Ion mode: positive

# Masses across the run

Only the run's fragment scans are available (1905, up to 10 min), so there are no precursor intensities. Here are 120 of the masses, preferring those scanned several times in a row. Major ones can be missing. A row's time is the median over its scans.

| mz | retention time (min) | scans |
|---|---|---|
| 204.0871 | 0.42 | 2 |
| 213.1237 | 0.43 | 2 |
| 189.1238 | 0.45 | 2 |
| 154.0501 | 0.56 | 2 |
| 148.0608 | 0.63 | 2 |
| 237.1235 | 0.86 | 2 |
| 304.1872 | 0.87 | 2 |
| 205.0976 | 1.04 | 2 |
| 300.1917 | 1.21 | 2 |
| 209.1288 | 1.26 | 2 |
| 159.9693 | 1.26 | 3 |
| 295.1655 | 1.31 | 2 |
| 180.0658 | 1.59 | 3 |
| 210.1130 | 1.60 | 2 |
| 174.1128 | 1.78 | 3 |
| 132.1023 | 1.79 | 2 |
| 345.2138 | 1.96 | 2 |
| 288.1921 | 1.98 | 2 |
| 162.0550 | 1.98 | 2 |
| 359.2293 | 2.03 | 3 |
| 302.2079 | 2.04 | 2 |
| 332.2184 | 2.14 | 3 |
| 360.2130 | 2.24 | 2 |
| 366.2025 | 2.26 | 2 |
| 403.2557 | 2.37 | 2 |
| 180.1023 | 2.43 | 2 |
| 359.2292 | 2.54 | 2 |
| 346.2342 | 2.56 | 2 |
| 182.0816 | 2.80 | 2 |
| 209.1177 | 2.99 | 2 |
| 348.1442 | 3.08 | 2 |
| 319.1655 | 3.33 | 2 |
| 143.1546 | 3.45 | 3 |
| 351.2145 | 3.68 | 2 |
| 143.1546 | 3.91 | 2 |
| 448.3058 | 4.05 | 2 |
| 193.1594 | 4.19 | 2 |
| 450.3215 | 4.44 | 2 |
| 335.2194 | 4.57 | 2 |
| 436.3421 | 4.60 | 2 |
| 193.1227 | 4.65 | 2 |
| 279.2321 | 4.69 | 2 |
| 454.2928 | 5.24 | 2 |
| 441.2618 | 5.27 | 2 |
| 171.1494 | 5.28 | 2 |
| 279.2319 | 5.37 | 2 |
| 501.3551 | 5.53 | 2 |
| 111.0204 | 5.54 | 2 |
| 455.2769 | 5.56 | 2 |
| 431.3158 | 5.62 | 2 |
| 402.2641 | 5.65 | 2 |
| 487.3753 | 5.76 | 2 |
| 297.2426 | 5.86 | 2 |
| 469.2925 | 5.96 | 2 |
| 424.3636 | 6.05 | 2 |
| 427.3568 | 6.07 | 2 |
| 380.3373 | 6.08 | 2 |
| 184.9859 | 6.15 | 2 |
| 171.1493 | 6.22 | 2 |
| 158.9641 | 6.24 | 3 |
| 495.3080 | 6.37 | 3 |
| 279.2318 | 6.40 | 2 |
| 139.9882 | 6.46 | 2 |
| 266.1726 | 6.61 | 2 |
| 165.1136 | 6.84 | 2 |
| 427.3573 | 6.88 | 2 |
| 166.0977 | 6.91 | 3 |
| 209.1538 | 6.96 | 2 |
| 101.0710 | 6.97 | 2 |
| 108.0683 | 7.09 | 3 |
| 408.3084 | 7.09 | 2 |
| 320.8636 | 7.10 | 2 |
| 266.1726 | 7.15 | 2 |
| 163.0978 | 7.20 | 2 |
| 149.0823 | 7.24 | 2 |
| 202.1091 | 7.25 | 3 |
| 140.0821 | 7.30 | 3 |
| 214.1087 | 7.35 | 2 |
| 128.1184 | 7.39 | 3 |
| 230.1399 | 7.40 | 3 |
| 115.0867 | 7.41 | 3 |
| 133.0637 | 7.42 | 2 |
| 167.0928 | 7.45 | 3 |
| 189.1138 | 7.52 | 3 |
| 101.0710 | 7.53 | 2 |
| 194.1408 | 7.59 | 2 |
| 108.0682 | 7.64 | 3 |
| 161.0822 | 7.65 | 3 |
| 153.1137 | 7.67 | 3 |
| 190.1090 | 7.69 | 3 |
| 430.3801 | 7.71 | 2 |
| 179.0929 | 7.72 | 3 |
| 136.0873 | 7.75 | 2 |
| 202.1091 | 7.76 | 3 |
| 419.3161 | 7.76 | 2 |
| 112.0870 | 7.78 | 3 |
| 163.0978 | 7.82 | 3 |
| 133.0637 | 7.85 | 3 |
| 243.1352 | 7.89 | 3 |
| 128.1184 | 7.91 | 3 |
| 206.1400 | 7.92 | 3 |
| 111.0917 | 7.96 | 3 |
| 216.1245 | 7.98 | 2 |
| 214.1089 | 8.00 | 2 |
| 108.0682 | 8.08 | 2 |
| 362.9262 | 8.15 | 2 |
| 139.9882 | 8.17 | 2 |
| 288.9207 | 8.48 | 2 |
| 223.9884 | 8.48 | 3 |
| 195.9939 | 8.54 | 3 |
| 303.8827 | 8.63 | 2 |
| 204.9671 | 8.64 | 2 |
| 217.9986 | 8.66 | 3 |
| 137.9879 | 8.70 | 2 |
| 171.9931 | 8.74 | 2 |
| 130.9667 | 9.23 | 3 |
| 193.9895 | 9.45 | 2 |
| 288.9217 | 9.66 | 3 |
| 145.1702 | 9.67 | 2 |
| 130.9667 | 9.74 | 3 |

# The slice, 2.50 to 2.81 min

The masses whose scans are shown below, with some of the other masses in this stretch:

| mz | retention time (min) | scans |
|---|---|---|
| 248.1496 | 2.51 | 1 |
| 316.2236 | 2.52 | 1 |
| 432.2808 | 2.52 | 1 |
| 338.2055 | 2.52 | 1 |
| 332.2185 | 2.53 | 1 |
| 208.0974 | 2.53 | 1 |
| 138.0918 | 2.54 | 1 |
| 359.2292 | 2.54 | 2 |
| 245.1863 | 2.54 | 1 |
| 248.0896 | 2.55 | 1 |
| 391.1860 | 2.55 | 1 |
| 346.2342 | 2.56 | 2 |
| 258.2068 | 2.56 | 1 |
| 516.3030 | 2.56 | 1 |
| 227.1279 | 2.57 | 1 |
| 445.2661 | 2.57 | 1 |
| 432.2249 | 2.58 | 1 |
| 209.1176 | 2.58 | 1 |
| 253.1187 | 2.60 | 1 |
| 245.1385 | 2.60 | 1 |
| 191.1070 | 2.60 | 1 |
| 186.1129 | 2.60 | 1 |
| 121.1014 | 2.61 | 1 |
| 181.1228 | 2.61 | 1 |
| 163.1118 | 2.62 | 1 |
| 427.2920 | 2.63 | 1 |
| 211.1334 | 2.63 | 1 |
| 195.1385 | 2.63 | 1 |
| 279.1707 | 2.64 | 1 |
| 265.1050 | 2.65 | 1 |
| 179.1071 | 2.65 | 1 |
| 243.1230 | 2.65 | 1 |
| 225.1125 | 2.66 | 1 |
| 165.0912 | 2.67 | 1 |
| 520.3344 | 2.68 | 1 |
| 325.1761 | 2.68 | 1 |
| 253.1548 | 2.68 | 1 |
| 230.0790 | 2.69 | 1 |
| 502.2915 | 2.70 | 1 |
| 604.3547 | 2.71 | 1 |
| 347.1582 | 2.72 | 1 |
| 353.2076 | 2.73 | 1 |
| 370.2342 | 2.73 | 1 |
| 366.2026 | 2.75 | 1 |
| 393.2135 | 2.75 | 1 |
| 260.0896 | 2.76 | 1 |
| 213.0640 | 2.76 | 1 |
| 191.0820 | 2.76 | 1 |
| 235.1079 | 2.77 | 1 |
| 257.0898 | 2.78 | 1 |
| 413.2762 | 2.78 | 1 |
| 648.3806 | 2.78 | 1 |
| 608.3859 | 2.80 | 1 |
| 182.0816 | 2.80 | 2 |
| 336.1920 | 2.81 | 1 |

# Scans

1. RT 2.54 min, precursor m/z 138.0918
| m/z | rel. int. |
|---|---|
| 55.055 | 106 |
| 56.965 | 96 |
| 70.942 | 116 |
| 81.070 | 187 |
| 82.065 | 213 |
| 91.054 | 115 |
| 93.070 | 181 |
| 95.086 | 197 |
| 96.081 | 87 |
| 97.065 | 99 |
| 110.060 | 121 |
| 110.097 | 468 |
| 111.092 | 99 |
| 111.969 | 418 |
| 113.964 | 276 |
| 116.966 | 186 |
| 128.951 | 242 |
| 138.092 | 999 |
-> Ion formula probably C8H12NO+. A better scan would help confirm this.

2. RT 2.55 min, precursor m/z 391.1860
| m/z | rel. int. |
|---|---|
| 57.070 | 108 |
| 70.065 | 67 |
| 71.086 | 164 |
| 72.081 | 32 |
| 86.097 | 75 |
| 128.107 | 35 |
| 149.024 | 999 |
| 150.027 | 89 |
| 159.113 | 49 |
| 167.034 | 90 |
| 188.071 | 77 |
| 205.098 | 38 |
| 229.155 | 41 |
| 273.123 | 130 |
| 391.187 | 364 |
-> Ranked ion formulas (unconfirmed): C20H27N2O6+, score 0.57. Under C20H27N2O6+: fragment formulas: 273.123 C15H17N2O3+, 229.155 C11H21N2O3+, 188.071 C11H10NO2+, 167.034 C8H7O4+, 159.113 C7H15N2O2+, 149.024 C8H5O3+, 86.097 C5H12N+, 71.086 C5H11+, 70.065 C4H8N+, 57.070 C4H9+.

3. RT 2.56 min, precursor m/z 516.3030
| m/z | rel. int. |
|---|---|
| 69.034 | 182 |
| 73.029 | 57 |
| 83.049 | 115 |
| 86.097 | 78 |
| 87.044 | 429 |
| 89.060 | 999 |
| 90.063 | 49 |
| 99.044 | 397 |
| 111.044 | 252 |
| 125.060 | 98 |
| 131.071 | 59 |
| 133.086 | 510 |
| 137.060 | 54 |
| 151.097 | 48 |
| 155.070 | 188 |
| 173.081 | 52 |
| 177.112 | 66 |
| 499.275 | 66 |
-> Ion formula probably C22H46NO12+. Confidence 0.69.
Peak assignments: m/z 499.275 C22H43O12+ loss of NH3; m/z 177.112 C8H17O4+; m/z 173.081 C8H13O4+; m/z 155.070 C8H11O3+; m/z 151.097 C6H15O4+; m/z 137.060 C8H9O2+; m/z 133.086 C6H13O3+; m/z 131.071 C6H11O3+; m/z 125.060 C7H9O2+; m/z 111.044 C6H7O2+; m/z 99.044 C5H7O2+; m/z 89.060 C4H9O2+; m/z 87.044 C4H7O2+; m/z 83.049 C5H7O+; m/z 73.029 C3H5O2+; m/z 69.034 C4H5O+
Candidates for C22H42O12 [M+NH4]+, with the chance of each: OCCOCCOCCOCCOC1COC2C(OCCOCCOCCOCCO)COC12, p=28%; O=C(CCCCC(=O)OCCOCCOCCOCCO)OCCOCCOCCOCCO, p=6%; OCCOCCOCCOCCOCCOC1COC2C(OCCOCCOCCO)COC12 (in silico), p=3%; other, p=63%

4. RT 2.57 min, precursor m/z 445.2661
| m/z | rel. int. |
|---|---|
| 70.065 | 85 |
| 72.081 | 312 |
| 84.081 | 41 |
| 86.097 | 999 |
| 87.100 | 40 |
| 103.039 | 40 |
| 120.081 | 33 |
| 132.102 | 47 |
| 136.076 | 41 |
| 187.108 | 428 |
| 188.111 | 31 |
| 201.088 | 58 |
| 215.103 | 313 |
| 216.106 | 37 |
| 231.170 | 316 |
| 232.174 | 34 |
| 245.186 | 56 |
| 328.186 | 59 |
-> Ion C20H37N4O7+, likely [M+H]+ of C20H36N4O7; structure open. Confidence 0.98. Class: Polypeptides.
Peak assignments: m/z 328.186 C15H26N3O5+; m/z 245.186 C12H25N2O3+; m/z 231.170 C11H23N2O3+; m/z 215.103 C9H15N2O4+; m/z 201.088 C8H13N2O4+; m/z 187.108 C8H15N2O3+; m/z 136.076 C8H10NO+; m/z 132.102 C6H14NO2+; m/z 103.039 C4H7O3+; m/z 86.097 C5H12N+; m/z 84.081 C5H10N+; m/z 72.081 C4H10N+; m/z 70.065 C4H8N+
Candidates for C20H36N4O7 [M+H]+, with the chance of each: CC(C)CC(NC(=O)C(NC(=O)C(N)CC(=O)O)C(C)C)C(=O)NC(C(=O)O)C(C)C (in silico), p=16%; CCC(C)C(NC(=O)C(NC(=O)C(N)CC(=O)O)C(C)C)C(=O)NC(C(=O)O)C(C)C (in silico), p=3%; other, p=81%

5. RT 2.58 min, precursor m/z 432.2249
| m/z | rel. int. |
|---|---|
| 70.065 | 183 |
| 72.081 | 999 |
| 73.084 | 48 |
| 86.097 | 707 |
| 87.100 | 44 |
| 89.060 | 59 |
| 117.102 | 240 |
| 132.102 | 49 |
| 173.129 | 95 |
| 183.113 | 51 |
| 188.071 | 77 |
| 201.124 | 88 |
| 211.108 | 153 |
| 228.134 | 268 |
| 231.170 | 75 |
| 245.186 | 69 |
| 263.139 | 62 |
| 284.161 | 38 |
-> [M+H]+ of C21H29N5O5; probably CC(C)C(N)C(=O)NC(CCC(N)=O)C(=O)NC(Cc1c[nH]c2ccccc12)C(=O)O or a near isomer. Confidence 0.72. Class: Polypeptides.
Peak assignments: m/z 263.139 C14H19N2O3+; m/z 245.186 C12H25N2O3+; m/z 231.170 C11H23N2O3+; m/z 228.134 C10H18N3O3+; m/z 211.108 C10H15N2O3+; m/z 201.124 C9H17N2O3+; m/z 188.071 C11H10NO2+; m/z 183.113 C9H15N2O2+; m/z 173.129 C8H17N2O2+; m/z 132.102 C6H14NO2+; m/z 117.102 C5H13N2O+; m/z 86.097 C5H12N+; m/z 72.081 C4H10N+; m/z 70.065 C4H8N+

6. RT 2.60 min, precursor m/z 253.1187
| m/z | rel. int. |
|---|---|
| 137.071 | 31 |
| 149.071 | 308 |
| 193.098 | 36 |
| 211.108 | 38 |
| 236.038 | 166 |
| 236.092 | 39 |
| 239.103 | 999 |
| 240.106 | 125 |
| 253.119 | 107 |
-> Ion C12H17N2O4+, likely [M+H]+ of C12H16N2O4; structure open. Confidence 0.92.
Peak assignments: m/z 253.119 precursor; m/z 239.103 C11H15N2O4+ loss of CH2; m/z 149.071 C8H9N2O+

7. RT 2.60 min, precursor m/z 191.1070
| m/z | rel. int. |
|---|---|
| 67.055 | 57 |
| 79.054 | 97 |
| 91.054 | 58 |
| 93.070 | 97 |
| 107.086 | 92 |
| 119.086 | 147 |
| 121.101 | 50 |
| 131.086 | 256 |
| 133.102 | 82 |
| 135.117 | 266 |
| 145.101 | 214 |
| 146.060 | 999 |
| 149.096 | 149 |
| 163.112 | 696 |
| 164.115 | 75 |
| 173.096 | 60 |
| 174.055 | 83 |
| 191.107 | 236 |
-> The ion is C12H15O2+. Confidence 0.99.
Peak assignments: m/z 191.107 precursor; m/z 173.096 C12H13O+ loss of H2O; m/z 163.112 C11H15O+ loss of CO; m/z 149.096 C10H13O+ loss of C2H2O; m/z 145.101 C11H13+ loss of CH2O2; m/z 135.117 C10H15+ loss of C2O2; m/z 133.102 C10H13+ loss of C2H2O2; m/z 131.086 C10H11+ loss of C2H4O2; m/z 121.101 C9H13+ loss of C3H2O2; m/z 119.086 C9H11+ loss of C3H4O2; m/z 107.086 C8H11+ loss of C4H4O2; m/z 93.070 C7H9+ loss of C5H6O2; m/z 91.054 C7H7+; m/z 79.054 C6H7+; m/z 67.055 C5H7+

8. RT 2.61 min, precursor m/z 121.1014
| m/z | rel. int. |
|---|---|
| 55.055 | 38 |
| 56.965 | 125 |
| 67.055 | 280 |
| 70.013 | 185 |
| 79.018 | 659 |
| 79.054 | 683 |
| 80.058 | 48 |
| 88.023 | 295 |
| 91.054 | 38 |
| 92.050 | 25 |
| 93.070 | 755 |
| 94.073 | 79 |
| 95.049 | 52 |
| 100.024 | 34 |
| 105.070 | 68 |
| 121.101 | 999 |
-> The ion is C9H13+. Confidence 0.93.
Peak assignments: m/z 121.101 precursor; m/z 105.070 C8H9+ loss of CH4; m/z 93.070 C7H9+ loss of C2H4; m/z 91.054 C7H7+ loss of C2H6; m/z 79.054 C6H7+ loss of C3H6; m/z 67.055 C5H7+ loss of C4H6; m/z 55.055 C4H7+ loss of C5H6

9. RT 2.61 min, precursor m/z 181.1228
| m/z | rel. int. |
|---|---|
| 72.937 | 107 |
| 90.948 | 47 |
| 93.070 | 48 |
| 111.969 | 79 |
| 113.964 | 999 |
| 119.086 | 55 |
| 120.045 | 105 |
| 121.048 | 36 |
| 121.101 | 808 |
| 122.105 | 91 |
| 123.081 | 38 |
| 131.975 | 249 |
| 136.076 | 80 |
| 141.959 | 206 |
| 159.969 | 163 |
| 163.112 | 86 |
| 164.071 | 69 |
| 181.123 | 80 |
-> Ion formula probably C11H17O2+. The call may need more than this one scan. Some main peaks are unassigned, so the spectrum may be mixed.

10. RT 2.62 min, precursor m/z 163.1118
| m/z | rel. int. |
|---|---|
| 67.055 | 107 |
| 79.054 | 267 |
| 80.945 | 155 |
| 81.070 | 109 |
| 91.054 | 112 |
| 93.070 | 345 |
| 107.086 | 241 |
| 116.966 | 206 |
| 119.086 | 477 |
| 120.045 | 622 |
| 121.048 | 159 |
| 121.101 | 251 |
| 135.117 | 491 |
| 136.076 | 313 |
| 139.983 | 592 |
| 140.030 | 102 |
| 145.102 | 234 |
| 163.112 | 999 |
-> The ion is C11H15O+. Confidence 1.00.
Peak assignments: m/z 163.112 precursor; m/z 145.102 C11H13+ loss of H2O; m/z 135.117 C10H15+ loss of CO; m/z 121.101 C9H13+ loss of C2H2O; m/z 119.086 C9H11+ loss of C2H4O; m/z 107.086 C8H11+ loss of C3H4O; m/z 93.070 C7H9+ loss of C4H6O; m/z 91.054 C7H7+ loss of C4H8O; m/z 81.070 C6H9+ loss of C5H6O; m/z 79.054 C6H7+ loss of C5H8O; m/z 67.055 C5H7+ loss of C6H8O

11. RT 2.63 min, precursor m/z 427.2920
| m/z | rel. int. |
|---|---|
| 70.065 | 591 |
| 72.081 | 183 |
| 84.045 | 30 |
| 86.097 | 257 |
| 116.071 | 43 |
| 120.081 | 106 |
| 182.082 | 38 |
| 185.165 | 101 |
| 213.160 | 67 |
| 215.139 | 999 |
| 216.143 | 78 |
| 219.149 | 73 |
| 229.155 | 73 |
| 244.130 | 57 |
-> Ion C21H39N4O5+, likely [M+H]+ of C21H38N4O5; structure open. Confidence 0.96. Class: Polypeptides.
Peak assignments: m/z 244.130 C10H18N3O4+; m/z 229.155 C11H21N2O3+; m/z 219.149 C13H19N2O+; m/z 215.139 C10H19N2O3+; m/z 213.160 C11H21N2O2+; m/z 185.165 C10H21N2O+; m/z 120.081 C8H10N+; m/z 116.071 C5H10NO2+; m/z 86.097 C5H12N+; m/z 72.081 C4H10N+; m/z 70.065 C4H8N+
Candidates for C21H38N4O5 [M+H]+, with the chance of each: CC(C)CC(NC(=O)C(N)C(C)C)C(=O)N1CCCC1C(=O)NC(C(=O)O)C(C)C, p=15%; CCC(C)C(NC(=O)C(N)C(C)C)C(=O)N1CCCC1C(=O)NC(C(=O)O)C(C)C (in silico), p=7%; other, p=78%

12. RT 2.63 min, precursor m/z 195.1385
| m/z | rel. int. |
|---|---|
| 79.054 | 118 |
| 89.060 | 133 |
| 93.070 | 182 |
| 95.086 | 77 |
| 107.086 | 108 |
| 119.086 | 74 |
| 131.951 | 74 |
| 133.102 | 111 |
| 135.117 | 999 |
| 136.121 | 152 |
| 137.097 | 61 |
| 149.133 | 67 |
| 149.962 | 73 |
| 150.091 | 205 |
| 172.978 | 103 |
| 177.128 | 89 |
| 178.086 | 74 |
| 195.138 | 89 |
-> Ion C12H19O2+, likely [M+H]+ of C12H18O2; structure open. Confidence 0.73.
Peak assignments: m/z 195.138 precursor; m/z 177.128 C12H17O+ loss of H2O; m/z 149.133 C11H17+ loss of CH2O2; m/z 137.097 C9H13O+ loss of C3H6O; m/z 135.117 C10H15+ loss of C2H4O2; m/z 133.102 C10H13+ loss of C2H6O2; m/z 119.086 C9H11+ loss of C3H8O2; m/z 107.086 C8H11+ loss of C4H8O2; m/z 95.086 C7H11+; m/z 93.070 C7H9+; m/z 79.054 C6H7+

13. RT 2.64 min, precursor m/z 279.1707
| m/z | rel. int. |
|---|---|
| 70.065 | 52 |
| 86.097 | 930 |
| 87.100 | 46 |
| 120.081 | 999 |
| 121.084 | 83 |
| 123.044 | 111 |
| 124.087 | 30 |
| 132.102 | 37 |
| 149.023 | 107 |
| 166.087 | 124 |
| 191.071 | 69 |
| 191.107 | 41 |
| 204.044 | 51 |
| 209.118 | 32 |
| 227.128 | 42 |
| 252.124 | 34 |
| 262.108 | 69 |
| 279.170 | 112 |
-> [M+H]+ of C15H22N2O3. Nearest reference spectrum H-Leu-Phe-OH, CC(C)CC(N)C(=O)NC(Cc1ccccc1)C(=O)O; the fit is partial, so an isomer is as likely. The spectrum does not separate it from H-Phe-Leu-OH (CC(C)CC(NC(=O)C(N)Cc1ccccc1)C(=O)O). Class: Organic acids and derivatives / Carboxylic acids and derivatives.
Peak assignments: m/z 279.170 precursor; m/z 166.087 C9H12NO2+; m/z 149.023 C8H5O3+; m/z 132.102 C6H14NO2+; m/z 120.081 C8H10N+; m/z 86.097 C5H12N+; m/z 70.065 C4H8N+

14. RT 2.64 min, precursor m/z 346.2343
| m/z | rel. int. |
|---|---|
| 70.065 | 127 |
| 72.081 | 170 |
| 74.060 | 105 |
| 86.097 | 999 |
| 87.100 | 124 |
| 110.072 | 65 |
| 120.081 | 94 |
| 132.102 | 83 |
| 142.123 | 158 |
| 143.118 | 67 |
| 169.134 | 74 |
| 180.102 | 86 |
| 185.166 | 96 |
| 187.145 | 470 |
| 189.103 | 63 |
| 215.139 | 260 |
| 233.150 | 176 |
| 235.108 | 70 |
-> Ion C16H32N3O5+, likely [M+H]+ of C16H31N3O5; structure open. Confidence 0.94. Class: Polypeptides.
Peak assignments: m/z 233.150 C10H21N2O4+; m/z 215.139 C10H19N2O3+; m/z 189.103 C11H13N2O+; m/z 187.145 C9H19N2O2+; m/z 185.166 C10H21N2O+; m/z 180.102 C10H14NO2+; m/z 169.134 C9H17N2O+; m/z 143.118 C7H15N2O+; m/z 142.123 C8H16NO+; m/z 132.102 C6H14NO2+; m/z 120.081 C8H10N+; m/z 110.072 C5H8N3+; m/z 86.097 C5H12N+; m/z 74.060 C3H8NO+; m/z 72.081 C4H10N+; m/z 70.065 C4H8N+
Candidates for C16H31N3O5 [M+H]+, with the chance of each: Thr-Ile-Ile, CCC(C)C(NC(=O)C(NC(=O)C(N)C(C)O)C(C)CC)C(=O)O, p=13%; Thr-Ile-Leu, CCC(C)C(NC(=O)C(N)C(C)O)C(=O)NC(CC(C)C)C(=O)O, p=7%; Thr-Leu-Ile, CCC(C)C(NC(=O)C(CC(C)C)NC(=O)C(N)C(C)O)C(=O)O, p=5%; other, p=75%

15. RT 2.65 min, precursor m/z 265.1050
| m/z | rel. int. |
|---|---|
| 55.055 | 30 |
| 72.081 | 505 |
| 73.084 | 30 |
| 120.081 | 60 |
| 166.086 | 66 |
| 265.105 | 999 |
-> Low-mass fragments fit 120.081 C8H10N+, 72.081 C4H10N+, 55.055 C4H7+.

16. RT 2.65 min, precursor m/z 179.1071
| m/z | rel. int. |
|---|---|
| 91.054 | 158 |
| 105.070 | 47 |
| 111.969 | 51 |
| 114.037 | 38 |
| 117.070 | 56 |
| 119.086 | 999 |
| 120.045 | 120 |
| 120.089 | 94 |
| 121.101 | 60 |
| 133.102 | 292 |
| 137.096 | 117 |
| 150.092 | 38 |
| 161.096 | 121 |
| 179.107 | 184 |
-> Ion C11H15O2+, likely [M+H]+ of C11H14O2; structure open. Confidence 0.77.
Peak assignments: m/z 179.107 precursor; m/z 161.096 C11H13O+ loss of H2O; m/z 137.096 C9H13O+ loss of C2H2O; m/z 133.102 C10H13+ loss of CH2O2; m/z 121.101 C9H13+ loss of C2H2O2; m/z 119.086 C9H11+ loss of C2H4O2; m/z 117.070 C9H9+ loss of C2H6O2; m/z 105.070 C8H9+ loss of C3H6O2; m/z 91.054 C7H7+ loss of C4H8O2

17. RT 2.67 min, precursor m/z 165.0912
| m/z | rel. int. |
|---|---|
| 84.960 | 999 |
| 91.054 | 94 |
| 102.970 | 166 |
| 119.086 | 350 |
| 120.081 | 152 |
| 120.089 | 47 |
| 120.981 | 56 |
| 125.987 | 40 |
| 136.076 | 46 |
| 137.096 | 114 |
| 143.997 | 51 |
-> Precursor loses CO to 137.096, CH2O2 to 119.086. Low-mass fragments fit 137.096 C9H13O+, 120.081 C8H10N+, 119.086 C9H11+, 91.054 C7H7+.

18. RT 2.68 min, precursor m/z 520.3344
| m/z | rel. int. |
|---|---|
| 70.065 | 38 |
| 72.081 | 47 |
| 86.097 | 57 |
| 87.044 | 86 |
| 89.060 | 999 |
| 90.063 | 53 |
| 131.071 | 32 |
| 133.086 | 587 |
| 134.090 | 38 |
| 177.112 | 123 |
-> The ion is C22H50NO12+. Confidence 0.98. Class: Organooxygen compounds.
Peak assignments: m/z 177.112 C8H17O4+; m/z 133.086 C6H13O3+; m/z 89.060 C4H9O2+; m/z 87.044 C4H7O2+

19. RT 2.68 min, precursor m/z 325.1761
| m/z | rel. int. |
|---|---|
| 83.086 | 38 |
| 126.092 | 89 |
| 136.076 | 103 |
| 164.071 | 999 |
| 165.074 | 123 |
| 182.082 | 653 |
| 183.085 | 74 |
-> Ion C16H25N2O5+, likely [M+H]+ of C16H24N2O5; structure open. A better scan would help confirm this. Confidence 0.77.
Peak assignments: m/z 182.082 C9H12NO3+; m/z 164.071 C9H10NO2+; m/z 136.076 C8H10NO+; m/z 126.092 C7H12NO+

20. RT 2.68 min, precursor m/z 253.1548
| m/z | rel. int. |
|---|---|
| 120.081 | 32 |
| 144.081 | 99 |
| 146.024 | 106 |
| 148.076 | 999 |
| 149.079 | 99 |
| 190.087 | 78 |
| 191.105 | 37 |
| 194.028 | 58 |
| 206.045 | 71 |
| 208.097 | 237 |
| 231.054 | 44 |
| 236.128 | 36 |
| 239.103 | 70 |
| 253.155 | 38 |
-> Ion C13H21N2O3+, likely [M+NH4]+ of C13H17NO3; structure open. Confidence 0.72.
Peak assignments: m/z 253.155 precursor; m/z 208.097 C11H14NO3+ loss of C2H7N; m/z 190.087 C11H12NO2+; m/z 148.076 C9H10NO+; m/z 144.081 C10H10N+

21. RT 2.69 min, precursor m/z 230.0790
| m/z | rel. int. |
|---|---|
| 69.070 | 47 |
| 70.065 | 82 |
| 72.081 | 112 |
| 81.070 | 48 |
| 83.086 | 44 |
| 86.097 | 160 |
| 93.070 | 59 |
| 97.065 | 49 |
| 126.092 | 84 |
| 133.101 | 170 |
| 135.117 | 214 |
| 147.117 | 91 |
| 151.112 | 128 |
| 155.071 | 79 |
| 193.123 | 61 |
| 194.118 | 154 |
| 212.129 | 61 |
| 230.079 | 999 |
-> The ion is C11H13NNaO3+. This ion alone may not settle the call.

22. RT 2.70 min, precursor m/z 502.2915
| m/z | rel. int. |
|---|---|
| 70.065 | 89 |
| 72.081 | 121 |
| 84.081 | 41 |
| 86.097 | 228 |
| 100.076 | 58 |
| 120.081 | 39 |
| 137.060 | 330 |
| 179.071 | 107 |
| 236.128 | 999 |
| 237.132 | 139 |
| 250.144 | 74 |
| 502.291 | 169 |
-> The ion is C27H40N3O6+. Confidence 1.00. Class: Phenols.
Peak assignments: m/z 502.291 precursor; m/z 250.144 C14H20NO3+; m/z 236.128 C13H18NO3+; m/z 179.071 C10H11O3+; m/z 137.060 C8H9O2+; m/z 100.076 C5H10NO+; m/z 86.097 C5H12N+; m/z 84.081 C5H10N+; m/z 72.081 C4H10N+; m/z 70.065 C4H8N+

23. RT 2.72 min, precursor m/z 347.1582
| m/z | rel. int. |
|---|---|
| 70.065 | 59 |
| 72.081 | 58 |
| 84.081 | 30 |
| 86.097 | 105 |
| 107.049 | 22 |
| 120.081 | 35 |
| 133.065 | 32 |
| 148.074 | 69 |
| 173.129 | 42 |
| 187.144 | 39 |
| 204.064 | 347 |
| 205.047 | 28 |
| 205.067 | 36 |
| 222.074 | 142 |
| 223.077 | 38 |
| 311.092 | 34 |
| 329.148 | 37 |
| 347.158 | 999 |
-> Comes out with scan 19, and the two masses fit one molecule, C16H24N2O5, as [M+H]+ there and [M+Na]+ here. That would make the ion C16H24N2NaO5+.
Peak assignments: m/z 347.158 precursor; m/z 329.148 C16H22N2NaO4+ loss of H2O; m/z 222.074 C9H13NNaO4+; m/z 205.047 C9H10NaO4+; m/z 204.064 C9H11NNaO3+; m/z 187.144 C9H19N2O2+; m/z 173.129 C8H17N2O2+; m/z 148.074 C7H11NNaO+; m/z 133.065 C9H9O+; m/z 120.081 C8H10N+; m/z 107.049 C7H7O+; m/z 86.097 C5H12N+; m/z 84.081 C5H10N+; m/z 72.081 C4H10N+; m/z 70.065 C4H8N+

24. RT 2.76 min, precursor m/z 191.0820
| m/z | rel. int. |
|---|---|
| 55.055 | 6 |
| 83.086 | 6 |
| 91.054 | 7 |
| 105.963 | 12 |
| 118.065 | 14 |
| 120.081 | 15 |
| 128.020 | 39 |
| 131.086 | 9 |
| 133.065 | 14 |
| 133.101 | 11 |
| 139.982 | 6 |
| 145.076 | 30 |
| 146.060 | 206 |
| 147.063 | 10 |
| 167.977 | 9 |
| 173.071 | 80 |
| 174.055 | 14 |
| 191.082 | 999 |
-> Ion formula probably C10H11N2O2+. May be an in-source fragment. Confidence 0.52.
Peak assignments: m/z 191.082 precursor; m/z 174.055 C10H8NO2+ loss of NH3; m/z 173.071 C10H9N2O+ loss of H2O; m/z 146.060 C9H8NO+ loss of CH3NO; m/z 145.076 C9H9N2+ loss of CH2O2; m/z 133.065 C9H9O+ loss of CH2N2O; m/z 120.081 C8H10N+ loss of C2HNO2; m/z 118.065 C8H8N+ loss of C2H3NO2

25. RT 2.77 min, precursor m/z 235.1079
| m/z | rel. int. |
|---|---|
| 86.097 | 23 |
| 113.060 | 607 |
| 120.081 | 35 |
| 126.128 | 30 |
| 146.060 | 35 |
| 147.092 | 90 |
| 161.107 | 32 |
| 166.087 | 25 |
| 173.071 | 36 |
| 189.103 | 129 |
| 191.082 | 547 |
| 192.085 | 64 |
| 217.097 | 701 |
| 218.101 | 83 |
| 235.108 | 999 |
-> [M+H]+ of C12H14N2O3; best candidate, uncertain: 4-(2-hydroxyethyl)-6,7-dimethyl-1H-quinoxaline-2,3-dione, Cc1cc2[nH]c(=O)c(=O)n(CCO)c2cc1C. Confidence 0.52.
Peak assignments: m/z 235.108 precursor; m/z 217.097 C12H13N2O2+ loss of H2O; m/z 191.082 C10H11N2O2+ loss of C2H4O; m/z 189.103 C11H13N2O+ loss of CH2O2; m/z 173.071 C10H9N2O+ loss of C2H6O2; m/z 161.107 C10H13N2+ loss of C2H2O3; m/z 147.092 C9H11N2+ loss of C3H4O3; m/z 146.060 C9H8NO+ loss of C3H7NO2; m/z 120.081 C8H10N+; m/z 113.060 C6H9O2+
Candidates for C12H14N2O3 [M+H]+, with the chance of each: 4-(2-hydroxyethyl)-6,7-dimethyl-1H-quinoxaline-2,3-dione, Cc1cc2[nH]c(=O)c(=O)n(CCO)c2cc1C, p=52%; other, p=48%

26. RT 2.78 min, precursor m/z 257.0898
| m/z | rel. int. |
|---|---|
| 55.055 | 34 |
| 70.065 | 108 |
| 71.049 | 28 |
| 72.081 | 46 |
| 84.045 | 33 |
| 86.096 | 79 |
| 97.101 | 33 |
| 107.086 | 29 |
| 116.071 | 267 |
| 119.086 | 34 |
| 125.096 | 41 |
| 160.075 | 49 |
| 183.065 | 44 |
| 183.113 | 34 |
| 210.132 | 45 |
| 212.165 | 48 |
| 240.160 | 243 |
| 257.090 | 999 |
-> Elutes with scan 25, and the two masses fit one molecule, C12H14N2O3, as [M+H]+ there and [M+Na]+ here. The ion is then C12H14N2NaO3+.
Peak assignments: m/z 257.090 precursor; m/z 183.065 C10H10NNaO+•; m/z 160.075 C10H10NO+ loss of C2H4NNaO2; m/z 125.096 C8H13O+; m/z 119.086 C9H11+; m/z 116.071 C5H10NO2+; m/z 107.086 C8H11+; m/z 84.045 C4H6NO+; m/z 72.081 C4H10N+; m/z 71.049 C4H7O+; m/z 70.065 C4H8N+; m/z 55.055 C4H7+

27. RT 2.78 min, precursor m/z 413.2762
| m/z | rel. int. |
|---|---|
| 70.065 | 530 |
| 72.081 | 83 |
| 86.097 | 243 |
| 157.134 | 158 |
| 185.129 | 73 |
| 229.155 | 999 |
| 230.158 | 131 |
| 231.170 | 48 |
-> Ion C20H37N4O5+, likely [M+H]+ of C20H36N4O5; structure open. Confidence 0.99. Class: Polypeptides.
Peak assignments: m/z 231.170 C11H23N2O3+; m/z 229.155 C11H21N2O3+; m/z 185.129 C9H17N2O2+; m/z 157.134 C8H17N2O+; m/z 86.097 C5H12N+; m/z 72.081 C4H10N+; m/z 70.065 C4H8N+

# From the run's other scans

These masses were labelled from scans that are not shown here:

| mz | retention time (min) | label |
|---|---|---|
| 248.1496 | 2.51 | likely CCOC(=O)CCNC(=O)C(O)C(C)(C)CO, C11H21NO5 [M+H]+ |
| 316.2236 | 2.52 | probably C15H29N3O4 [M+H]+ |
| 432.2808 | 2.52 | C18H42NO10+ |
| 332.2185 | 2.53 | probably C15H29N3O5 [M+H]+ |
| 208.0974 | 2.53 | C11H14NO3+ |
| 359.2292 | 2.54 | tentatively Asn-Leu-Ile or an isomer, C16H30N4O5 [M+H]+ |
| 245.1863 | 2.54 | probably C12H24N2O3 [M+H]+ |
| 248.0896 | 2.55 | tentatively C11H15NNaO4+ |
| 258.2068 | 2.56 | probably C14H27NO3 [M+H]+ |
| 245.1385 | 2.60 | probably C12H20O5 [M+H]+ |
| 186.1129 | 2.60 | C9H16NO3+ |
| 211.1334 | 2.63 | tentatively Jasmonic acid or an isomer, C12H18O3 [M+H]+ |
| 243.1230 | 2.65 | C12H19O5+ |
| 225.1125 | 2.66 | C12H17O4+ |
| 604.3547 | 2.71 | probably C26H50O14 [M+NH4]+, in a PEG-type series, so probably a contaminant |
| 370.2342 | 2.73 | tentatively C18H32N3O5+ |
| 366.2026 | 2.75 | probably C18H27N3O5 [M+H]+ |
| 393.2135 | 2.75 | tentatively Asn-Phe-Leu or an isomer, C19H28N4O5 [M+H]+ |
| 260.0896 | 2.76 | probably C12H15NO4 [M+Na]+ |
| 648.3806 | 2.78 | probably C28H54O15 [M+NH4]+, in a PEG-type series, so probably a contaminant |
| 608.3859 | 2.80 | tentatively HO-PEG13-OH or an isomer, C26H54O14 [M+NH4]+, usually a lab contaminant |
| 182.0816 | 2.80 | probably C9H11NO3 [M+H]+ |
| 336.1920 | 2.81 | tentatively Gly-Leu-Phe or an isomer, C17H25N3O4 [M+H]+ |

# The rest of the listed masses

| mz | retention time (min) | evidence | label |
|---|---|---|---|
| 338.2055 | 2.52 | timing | probably [M+Na]+ of the molecule that gives 316.2236 (C15H29N3O4) |
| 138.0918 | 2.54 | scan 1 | tentatively C8H12NO+ |
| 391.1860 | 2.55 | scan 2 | unknown |
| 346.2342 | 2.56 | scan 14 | probably C16H31N3O5 [M+H]+ |
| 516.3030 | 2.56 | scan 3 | tentatively C22H46NO12+, in a PEG-type series, so probably a contaminant |
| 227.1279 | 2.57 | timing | probably [M+H-H2O]+ of the molecule that gives 245.1385 (C12H20O5) |
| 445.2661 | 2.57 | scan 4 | probably C20H36N4O7 [M+H]+ |
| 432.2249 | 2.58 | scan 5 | likely CC(C)C(N)C(=O)NC(CCC(N)=O)C(=O)NC(Cc1c[nH]c2ccccc12)C(=O)O or an isomer, C21H29N5O5 [M+H]+ |
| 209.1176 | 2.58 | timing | probably [M+H-2H2O]+ of the molecule that gives 245.1385 (C12H20O5) |
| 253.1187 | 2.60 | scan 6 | probably C12H16N2O4 [M+H]+ |
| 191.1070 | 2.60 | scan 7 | C12H15O2+ |
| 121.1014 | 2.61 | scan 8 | C9H13+ |
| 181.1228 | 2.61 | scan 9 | tentatively C11H17O2+ (the spectrum may be mixed) |
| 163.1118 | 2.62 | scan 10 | C11H15O+ |
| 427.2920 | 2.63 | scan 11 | probably C21H38N4O5 [M+H]+ |
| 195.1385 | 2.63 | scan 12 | probably C12H18O2 [M+H]+ |
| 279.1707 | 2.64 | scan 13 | tentatively H-Leu-Phe-OH or an isomer, C15H22N2O3 [M+H]+ |
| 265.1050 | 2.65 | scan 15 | unknown |
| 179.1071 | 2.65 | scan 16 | probably C11H14O2 [M+H]+ |
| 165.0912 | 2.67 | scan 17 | unknown |
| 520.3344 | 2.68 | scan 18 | C22H50NO12+ |
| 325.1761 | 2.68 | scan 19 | probably C16H24N2O5 [M+H]+ |
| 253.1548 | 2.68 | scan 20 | probably C13H17NO3 [M+NH4]+ |
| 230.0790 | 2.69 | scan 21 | probably C11H13NNaO3+ |
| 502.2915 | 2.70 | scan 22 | C27H40N3O6+ |
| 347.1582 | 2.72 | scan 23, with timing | probably [M+Na]+ of the molecule that gives 325.1761 (C16H24N2O5) |
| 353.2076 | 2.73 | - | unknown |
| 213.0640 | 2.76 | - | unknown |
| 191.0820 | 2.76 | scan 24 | tentatively C10H11N2O2+ |
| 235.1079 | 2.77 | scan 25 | tentatively 4-(2-hydroxyethyl)-6,7-dimethyl-1H-quinoxaline-2,3-dione, C12H14N2O3 [M+H]+ |
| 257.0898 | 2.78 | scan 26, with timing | probably [M+Na]+ of the molecule that gives 235.1079 (C12H14N2O3) |
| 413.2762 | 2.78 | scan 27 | probably C20H36N4O5 [M+H]+ |

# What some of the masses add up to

- At 2.52 min, 2 masses probably come from one molecule, C15H29N3O4: 316.2236 [M+H]+ and 338.2055 [M+Na]+.
- At 2.60 min, 3 masses probably come from one molecule, C12H20O5: 245.1385 [M+H]+, 227.1279 [M+H-H2O]+ and 209.1176 [M+H-2H2O]+.
- At 2.68 min, 2 masses probably come from one molecule, C16H24N2O5: 325.1761 [M+H]+ and 347.1582 [M+Na]+.
- At 2.77 min, 2 masses probably come from one molecule, tentatively 4-(2-hydroxyethyl)-6,7-dimethyl-1H-quinoxaline-2,3-dione (C12H14N2O3): 235.1079 [M+H]+ and 257.0898 [M+Na]+.